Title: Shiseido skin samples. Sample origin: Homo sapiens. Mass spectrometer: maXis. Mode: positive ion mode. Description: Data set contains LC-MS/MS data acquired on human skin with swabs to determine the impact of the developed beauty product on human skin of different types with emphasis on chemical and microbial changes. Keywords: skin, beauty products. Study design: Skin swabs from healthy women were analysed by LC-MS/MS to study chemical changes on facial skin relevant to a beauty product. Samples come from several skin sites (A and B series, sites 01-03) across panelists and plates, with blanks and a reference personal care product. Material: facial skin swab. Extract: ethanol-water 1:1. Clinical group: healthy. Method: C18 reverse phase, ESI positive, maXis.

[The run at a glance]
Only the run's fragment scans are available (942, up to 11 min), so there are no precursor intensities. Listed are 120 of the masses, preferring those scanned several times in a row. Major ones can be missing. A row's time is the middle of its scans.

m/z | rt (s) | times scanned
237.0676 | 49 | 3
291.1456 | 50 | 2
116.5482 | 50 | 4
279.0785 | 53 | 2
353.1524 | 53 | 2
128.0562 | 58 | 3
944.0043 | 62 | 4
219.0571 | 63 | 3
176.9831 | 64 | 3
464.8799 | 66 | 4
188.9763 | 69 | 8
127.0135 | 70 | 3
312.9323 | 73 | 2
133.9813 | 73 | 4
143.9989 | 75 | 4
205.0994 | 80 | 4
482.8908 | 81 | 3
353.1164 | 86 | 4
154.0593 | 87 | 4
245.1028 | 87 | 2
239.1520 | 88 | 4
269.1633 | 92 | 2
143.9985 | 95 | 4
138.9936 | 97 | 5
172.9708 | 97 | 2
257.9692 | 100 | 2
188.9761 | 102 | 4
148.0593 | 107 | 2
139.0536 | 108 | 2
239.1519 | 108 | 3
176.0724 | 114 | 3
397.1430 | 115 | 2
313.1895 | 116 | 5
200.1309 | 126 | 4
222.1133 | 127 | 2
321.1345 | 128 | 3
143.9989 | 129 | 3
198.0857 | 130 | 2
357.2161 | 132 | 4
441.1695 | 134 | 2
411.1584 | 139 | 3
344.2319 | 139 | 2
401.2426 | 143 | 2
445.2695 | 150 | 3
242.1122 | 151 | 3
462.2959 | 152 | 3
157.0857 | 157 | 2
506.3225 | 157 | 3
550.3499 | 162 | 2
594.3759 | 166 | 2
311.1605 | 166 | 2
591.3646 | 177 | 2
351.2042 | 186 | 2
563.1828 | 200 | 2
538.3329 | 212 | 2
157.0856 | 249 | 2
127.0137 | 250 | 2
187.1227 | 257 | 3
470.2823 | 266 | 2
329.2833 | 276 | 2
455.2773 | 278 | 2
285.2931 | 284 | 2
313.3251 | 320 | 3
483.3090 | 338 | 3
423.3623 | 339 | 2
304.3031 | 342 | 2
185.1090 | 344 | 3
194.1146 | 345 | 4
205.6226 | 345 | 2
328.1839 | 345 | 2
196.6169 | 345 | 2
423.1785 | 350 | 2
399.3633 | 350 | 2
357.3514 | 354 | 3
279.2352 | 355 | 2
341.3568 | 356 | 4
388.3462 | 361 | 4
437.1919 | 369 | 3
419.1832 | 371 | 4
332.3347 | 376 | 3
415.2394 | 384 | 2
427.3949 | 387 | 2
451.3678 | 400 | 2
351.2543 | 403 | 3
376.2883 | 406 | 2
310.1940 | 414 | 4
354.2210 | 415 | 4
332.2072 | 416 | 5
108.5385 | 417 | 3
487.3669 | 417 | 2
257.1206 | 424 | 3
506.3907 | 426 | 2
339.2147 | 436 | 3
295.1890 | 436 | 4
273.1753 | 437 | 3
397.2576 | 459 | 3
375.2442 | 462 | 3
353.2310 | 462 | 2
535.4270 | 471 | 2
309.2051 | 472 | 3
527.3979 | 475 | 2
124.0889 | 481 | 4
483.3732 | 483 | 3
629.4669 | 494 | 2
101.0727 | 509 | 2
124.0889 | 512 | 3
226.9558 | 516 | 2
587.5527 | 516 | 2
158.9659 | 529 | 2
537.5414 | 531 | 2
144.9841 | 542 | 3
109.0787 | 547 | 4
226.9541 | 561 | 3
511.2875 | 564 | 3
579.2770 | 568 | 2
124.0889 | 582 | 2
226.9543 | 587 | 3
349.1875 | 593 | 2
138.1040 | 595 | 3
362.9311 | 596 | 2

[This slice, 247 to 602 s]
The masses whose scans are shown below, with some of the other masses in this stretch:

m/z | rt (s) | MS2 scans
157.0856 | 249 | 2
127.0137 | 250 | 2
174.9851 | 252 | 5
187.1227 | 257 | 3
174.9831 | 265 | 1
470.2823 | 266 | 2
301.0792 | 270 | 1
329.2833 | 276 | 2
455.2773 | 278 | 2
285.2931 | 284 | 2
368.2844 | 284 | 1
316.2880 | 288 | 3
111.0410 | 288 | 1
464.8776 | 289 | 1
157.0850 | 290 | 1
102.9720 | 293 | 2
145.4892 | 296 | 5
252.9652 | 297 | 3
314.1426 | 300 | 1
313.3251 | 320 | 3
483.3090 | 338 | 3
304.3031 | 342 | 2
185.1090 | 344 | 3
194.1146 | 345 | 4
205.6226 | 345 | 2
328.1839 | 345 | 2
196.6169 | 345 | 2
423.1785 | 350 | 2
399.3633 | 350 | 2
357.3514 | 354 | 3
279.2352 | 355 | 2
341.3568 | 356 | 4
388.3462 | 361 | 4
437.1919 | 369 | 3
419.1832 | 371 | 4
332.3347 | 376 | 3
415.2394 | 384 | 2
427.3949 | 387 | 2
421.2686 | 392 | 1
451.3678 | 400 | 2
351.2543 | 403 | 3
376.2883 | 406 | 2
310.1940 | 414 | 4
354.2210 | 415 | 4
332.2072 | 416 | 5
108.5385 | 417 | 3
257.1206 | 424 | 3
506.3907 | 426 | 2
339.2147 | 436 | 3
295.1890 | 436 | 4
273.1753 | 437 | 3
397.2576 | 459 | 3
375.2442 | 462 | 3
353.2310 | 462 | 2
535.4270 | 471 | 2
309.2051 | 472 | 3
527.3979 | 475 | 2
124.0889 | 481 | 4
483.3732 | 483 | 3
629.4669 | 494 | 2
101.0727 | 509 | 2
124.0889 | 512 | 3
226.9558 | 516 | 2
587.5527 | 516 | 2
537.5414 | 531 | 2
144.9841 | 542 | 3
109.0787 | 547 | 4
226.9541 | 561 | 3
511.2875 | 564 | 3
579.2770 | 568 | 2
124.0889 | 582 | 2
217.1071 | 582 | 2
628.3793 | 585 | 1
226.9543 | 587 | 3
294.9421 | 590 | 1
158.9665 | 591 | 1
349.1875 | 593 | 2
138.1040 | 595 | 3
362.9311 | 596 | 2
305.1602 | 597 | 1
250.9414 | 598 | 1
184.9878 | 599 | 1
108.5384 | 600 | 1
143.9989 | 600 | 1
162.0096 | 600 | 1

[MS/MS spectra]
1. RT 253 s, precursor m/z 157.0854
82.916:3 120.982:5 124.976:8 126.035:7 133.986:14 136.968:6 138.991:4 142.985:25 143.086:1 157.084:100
Best ion formula, uncertain: C6H14NaO3+. A better scan would help confirm this.

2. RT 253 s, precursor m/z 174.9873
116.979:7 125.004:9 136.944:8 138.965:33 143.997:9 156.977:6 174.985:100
Mass differences fit H2O to 156.977, 2 H2O to 138.965.

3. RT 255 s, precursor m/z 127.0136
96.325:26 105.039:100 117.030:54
Reads as inorganic or metal-containing ion. A better scan would help confirm this. Estimated probability 0.58.

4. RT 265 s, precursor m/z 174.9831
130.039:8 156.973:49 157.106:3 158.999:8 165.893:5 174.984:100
Reads as inorganic or metal-containing ion. A better scan would help confirm this. Estimated probability 0.76.

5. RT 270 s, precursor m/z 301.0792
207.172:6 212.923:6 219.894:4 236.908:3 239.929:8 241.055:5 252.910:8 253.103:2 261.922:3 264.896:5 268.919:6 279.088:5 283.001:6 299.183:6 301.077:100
Best ion formula, uncertain: C18H15NaOP+. Another ion of the same compound would help confirm this.

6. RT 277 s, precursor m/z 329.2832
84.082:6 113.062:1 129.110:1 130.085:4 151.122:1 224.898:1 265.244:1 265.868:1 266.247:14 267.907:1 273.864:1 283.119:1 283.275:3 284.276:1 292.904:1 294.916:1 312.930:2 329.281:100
Best ion formula, uncertain: C18H37N2O3+. Estimated probability 0.56. Likely class: Carboxylic acids and derivatives.
Fragment ions:
- 329.281 precursor
- 283.275 C17H35N2O+ (loss of CH2O2)
- 266.247 C17H32NO+ (loss of CH5NO2)
- 151.122 C9H15N2+
- 130.085 C6H12NO2+
- 84.082 C5H10N+
Candidates for C18H36N2O3 [M+H]+, with the chance of each:
- 0.09 Lys-C12:0, CCCCCCCCCCCC(=O)NC(CCCCN)C(=O)O
- 0.07 Lauroyl Lysine, CCCCCCCCCCCC(=O)NCCCCC(N)C(=O)O
- 0.84 not listed

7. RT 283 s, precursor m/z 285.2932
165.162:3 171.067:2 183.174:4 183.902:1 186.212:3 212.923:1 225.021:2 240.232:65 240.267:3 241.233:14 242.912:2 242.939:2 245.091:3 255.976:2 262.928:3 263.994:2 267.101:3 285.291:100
Best ion formula, uncertain: C17H37N2O+. A better scan would help confirm this. Estimated probability 0.67.
Fragment ions:
- 285.291 precursor
- 240.267 C16H34N+ (loss of CH3NO)
- 240.232 C15H30NO+ (loss of C2H7N)
- 183.174 C12H23O+
Candidates for C17H36N2O [M+H]+, with the chance of each:
- 0.17 N-[2-(dimethylamino)ethyl]tridecanamide, CCCCCCCCCCCCC(=O)NCCN(C)C
- 0.07 N-[3-(Dimethylamino)propyl]dodecanamide, CCCCCCCCCCCC(=O)NCCCN(C)C
- 0.03 N-[3-(ethylamino)propyl]dodecanamide, CCCCCCCCCCCC(=O)NCCCNCC
- 0.73 not listed

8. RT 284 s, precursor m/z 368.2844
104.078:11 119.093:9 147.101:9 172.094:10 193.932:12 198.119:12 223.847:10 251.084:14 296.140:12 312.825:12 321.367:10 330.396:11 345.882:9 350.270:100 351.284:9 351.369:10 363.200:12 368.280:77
Best ion formula, uncertain: C21H38NO4+. A better scan would help confirm this.

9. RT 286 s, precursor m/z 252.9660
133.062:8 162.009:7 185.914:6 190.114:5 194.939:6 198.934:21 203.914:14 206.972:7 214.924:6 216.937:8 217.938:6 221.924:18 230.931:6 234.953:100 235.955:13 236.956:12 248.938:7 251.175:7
Reads as inorganic or metal-containing ion. A better scan would help confirm this. Estimated probability 0.64.

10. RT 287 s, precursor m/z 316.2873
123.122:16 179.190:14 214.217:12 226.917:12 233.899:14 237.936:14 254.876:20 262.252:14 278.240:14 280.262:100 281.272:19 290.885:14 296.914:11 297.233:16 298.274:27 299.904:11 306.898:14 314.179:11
Best ion formula, uncertain: C18H38NO3+. Much of the strong signal is not assigned to this ion.

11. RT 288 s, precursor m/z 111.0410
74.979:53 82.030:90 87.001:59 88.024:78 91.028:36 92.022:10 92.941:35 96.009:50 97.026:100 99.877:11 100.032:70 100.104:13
Unassigned.

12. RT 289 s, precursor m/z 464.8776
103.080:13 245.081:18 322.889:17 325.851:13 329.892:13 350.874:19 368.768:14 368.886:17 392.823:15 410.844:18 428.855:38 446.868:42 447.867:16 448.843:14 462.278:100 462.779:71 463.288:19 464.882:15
Mass differences fit H2O to 446.868, 2 H2O to 428.855, 3 H2O to 410.844.

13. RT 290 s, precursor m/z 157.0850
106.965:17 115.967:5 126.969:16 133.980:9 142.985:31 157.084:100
Reads as inorganic or metal-containing ion. A better scan would help confirm this. Estimated probability 0.75.

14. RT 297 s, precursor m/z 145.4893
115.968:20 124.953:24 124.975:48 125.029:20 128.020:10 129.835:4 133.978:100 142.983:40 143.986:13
Reads as inorganic or metal-containing ion. Estimated probability 0.80.

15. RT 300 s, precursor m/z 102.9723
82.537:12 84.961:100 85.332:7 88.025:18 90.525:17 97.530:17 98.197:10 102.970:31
Reads as inorganic or metal-containing ion. A better scan would help confirm this. Estimated probability 0.74.

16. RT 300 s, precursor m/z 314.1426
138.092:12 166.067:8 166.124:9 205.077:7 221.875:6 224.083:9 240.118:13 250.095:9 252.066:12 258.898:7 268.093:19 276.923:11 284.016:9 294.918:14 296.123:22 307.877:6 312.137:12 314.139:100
Best ion formula, uncertain: C18H20NO4+. A better scan would help confirm this.

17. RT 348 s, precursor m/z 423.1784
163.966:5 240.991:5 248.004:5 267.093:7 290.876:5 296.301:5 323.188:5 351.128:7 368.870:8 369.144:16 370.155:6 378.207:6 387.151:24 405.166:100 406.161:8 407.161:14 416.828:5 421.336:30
Mass differences fit H2O to 405.166, 3 H2O to 369.144.

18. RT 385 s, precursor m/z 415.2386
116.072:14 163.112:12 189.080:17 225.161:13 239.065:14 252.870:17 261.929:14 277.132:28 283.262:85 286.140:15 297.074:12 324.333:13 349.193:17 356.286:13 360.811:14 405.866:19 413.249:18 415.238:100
Low-mass fragments fit 116.072 C5H10NO2+.

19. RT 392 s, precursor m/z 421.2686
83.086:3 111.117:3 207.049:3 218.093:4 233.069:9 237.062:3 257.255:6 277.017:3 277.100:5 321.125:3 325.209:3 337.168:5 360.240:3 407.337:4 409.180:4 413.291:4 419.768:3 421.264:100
Low-mass fragments fit 111.117 C8H15+, 83.086 C6H11+.

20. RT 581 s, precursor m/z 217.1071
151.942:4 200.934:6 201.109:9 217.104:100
Reads as inorganic or metal-containing ion. A better scan would help confirm this. Estimated probability 0.68.

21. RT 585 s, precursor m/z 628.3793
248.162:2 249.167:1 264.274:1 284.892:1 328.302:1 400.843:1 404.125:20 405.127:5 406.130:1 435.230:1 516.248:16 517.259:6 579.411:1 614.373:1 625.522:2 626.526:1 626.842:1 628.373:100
Tentatively Bemotrizinol, CCCCC(CC)COc1ccc(-c2nc(-c3ccc(OC)cc3)nc(-c3ccc(OCC(CC)CCCC)cc3O)n2)c(O)c1 (C38H49N3O5, [M+H]+). A better scan would help confirm this. Estimated probability 0.52.
Fragment ions:
- 628.373 precursor
- 516.248 C30H34N3O5+
- 404.125 C22H18N3O5+
- 249.167 C12H25O5+
Candidates for C38H49N3O5 [M+H]+, with the chance of each:
- 0.52 Bemotrizinol, CCCCC(CC)COc1ccc(-c2nc(-c3ccc(OC)cc3)nc(-c3ccc(OCC(CC)CCCC)cc3O)n2)c(O)c1
- 0.03 CCCCC(CC)COc1cc(O)cc(-c2nc(-c3ccc(OC)cc3)nc(-c3ccc(OCC(CC)CCCC)cc3O)n2)c1
- 0.45 not listed

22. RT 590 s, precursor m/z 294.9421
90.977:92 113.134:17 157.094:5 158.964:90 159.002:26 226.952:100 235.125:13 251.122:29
Reads as salt cluster ion. Estimated probability 0.80.

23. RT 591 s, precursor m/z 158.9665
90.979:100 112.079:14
Reads as salt cluster ion. Estimated probability 0.80.

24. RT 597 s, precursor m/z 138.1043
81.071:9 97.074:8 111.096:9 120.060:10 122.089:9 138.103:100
Best ion formula, uncertain: C7H12N3+. A better scan would help confirm this.

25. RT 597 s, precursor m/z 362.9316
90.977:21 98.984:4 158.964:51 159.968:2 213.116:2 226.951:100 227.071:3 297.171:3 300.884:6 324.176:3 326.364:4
Probably not a sample metabolite as such: salt cluster ion, C2H9O10SNa6+. Estimated probability 0.97.

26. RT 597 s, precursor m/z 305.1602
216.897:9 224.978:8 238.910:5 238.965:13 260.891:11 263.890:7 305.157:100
Best ion formula, uncertain: C12H26NaO7+. Another ion of the same compound would help confirm this.

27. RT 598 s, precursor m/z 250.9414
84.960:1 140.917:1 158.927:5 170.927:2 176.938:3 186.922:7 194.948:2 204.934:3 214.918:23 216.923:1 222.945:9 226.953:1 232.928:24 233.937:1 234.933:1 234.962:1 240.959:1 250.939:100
Reads as inorganic or metal-containing ion. Estimated probability 0.80.

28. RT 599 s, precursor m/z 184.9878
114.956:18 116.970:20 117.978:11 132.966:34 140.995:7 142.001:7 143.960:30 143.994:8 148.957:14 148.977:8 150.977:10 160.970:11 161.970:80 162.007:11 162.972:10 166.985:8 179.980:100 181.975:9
Reads as inorganic or metal-containing ion. Estimated probability 0.80.

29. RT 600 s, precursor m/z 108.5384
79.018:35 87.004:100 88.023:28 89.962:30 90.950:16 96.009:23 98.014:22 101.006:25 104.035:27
Reads as inorganic or metal-containing ion. A better scan would help confirm this. Estimated probability 0.73.

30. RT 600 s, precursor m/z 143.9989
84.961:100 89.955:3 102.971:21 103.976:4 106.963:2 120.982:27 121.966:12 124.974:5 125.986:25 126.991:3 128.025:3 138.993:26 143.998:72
Reads as inorganic or metal-containing ion. Estimated probability 0.80.

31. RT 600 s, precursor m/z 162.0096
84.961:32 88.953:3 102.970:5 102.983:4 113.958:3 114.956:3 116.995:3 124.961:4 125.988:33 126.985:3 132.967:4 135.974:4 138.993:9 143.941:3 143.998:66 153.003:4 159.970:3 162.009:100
Reads as inorganic or metal-containing ion. Estimated probability 0.80.

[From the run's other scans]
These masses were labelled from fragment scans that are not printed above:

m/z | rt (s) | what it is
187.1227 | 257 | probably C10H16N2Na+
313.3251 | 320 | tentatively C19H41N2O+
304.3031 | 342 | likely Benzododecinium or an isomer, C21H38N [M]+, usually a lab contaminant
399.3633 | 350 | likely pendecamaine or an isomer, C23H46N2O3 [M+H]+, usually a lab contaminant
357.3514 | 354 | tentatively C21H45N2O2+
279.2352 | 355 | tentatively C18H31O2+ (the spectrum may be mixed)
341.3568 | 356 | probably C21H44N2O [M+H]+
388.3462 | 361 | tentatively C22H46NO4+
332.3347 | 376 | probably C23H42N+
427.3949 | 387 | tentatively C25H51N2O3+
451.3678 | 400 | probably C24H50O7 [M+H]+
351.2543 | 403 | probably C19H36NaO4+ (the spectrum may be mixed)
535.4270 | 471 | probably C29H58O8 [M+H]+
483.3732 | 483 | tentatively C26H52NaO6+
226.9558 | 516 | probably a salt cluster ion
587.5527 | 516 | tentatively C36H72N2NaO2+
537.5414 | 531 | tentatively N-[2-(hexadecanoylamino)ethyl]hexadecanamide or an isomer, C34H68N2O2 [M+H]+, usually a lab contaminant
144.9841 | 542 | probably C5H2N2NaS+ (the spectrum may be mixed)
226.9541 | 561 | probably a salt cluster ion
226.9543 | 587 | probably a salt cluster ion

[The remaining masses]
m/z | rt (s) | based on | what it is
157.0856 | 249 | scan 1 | tentatively C6H14NaO3+
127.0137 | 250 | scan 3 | probably an inorganic or metal-containing ion
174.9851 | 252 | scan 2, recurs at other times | unassigned (perhaps background, or a peak's tail)
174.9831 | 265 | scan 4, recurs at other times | probably an inorganic or metal-containing ion (perhaps background, or a peak's tail)
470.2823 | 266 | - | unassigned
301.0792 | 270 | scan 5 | tentatively C18H15NaOP+
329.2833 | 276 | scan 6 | tentatively C18H37N2O3+
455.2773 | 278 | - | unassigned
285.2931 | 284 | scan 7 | tentatively C17H37N2O+
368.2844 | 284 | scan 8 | tentatively C21H38NO4+
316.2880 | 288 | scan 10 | tentatively C18H38NO3+ (the spectrum may be mixed)
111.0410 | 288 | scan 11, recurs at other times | unassigned (perhaps background, or a peak's tail)
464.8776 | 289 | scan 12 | unassigned
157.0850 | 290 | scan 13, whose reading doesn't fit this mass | unassigned
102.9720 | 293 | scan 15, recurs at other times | probably an inorganic or metal-containing ion (perhaps background, or a peak's tail)
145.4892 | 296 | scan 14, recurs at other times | probably an inorganic or metal-containing ion (perhaps background, or a peak's tail)
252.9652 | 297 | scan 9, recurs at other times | probably an inorganic or metal-containing ion (perhaps background, or a peak's tail)
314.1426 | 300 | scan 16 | tentatively C18H20NO4+
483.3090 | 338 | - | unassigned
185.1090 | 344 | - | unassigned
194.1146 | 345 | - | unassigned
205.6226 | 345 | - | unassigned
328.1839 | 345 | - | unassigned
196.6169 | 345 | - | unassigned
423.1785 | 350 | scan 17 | unassigned
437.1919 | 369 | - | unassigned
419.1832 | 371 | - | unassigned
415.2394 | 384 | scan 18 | unassigned
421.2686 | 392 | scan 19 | unassigned
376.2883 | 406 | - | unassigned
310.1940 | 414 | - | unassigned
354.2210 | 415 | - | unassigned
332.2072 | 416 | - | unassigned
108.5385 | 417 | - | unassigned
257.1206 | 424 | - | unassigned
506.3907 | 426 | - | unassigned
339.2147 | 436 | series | likely an ethoxylated polymer, in a series 44.026 Da apart in neutral mass
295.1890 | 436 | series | likely an ethoxylated polymer, in a series 44.026 Da apart in neutral mass
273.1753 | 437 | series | likely an ethoxylated polymer, in a series 44.026 Da apart in neutral mass
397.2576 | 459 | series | likely an ethoxylated polymer, in a series 44.026 Da apart in neutral mass
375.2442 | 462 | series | likely an ethoxylated polymer, in a series 44.026 Da apart in neutral mass
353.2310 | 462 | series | likely an ethoxylated polymer, in a series 44.026 Da apart in neutral mass
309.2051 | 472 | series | likely an ethoxylated polymer, in a series 44.026 Da apart in neutral mass
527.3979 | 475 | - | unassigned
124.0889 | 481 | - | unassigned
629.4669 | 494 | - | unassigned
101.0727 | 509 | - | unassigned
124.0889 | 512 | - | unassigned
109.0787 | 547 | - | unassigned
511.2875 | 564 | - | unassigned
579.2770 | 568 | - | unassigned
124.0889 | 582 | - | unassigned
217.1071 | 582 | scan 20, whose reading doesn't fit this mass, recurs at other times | unassigned (perhaps background, or a peak's tail)
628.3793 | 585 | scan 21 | tentatively Bemotrizinol, C38H49N3O5 [M+H]+, usually a lab contaminant
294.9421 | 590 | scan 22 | probably a salt cluster ion
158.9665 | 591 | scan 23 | probably a salt cluster ion
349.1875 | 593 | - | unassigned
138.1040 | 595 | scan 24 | tentatively C7H12N3+
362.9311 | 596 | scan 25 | probably a salt cluster ion
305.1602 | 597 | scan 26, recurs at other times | tentatively C12H26NaO7+ (perhaps background, or a peak's tail)
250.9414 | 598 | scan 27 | probably an inorganic or metal-containing ion
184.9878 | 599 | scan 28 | probably an inorganic or metal-containing ion
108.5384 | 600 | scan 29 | probably an inorganic or metal-containing ion
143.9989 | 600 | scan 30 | probably an inorganic or metal-containing ion
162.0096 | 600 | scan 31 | probably an inorganic or metal-containing ion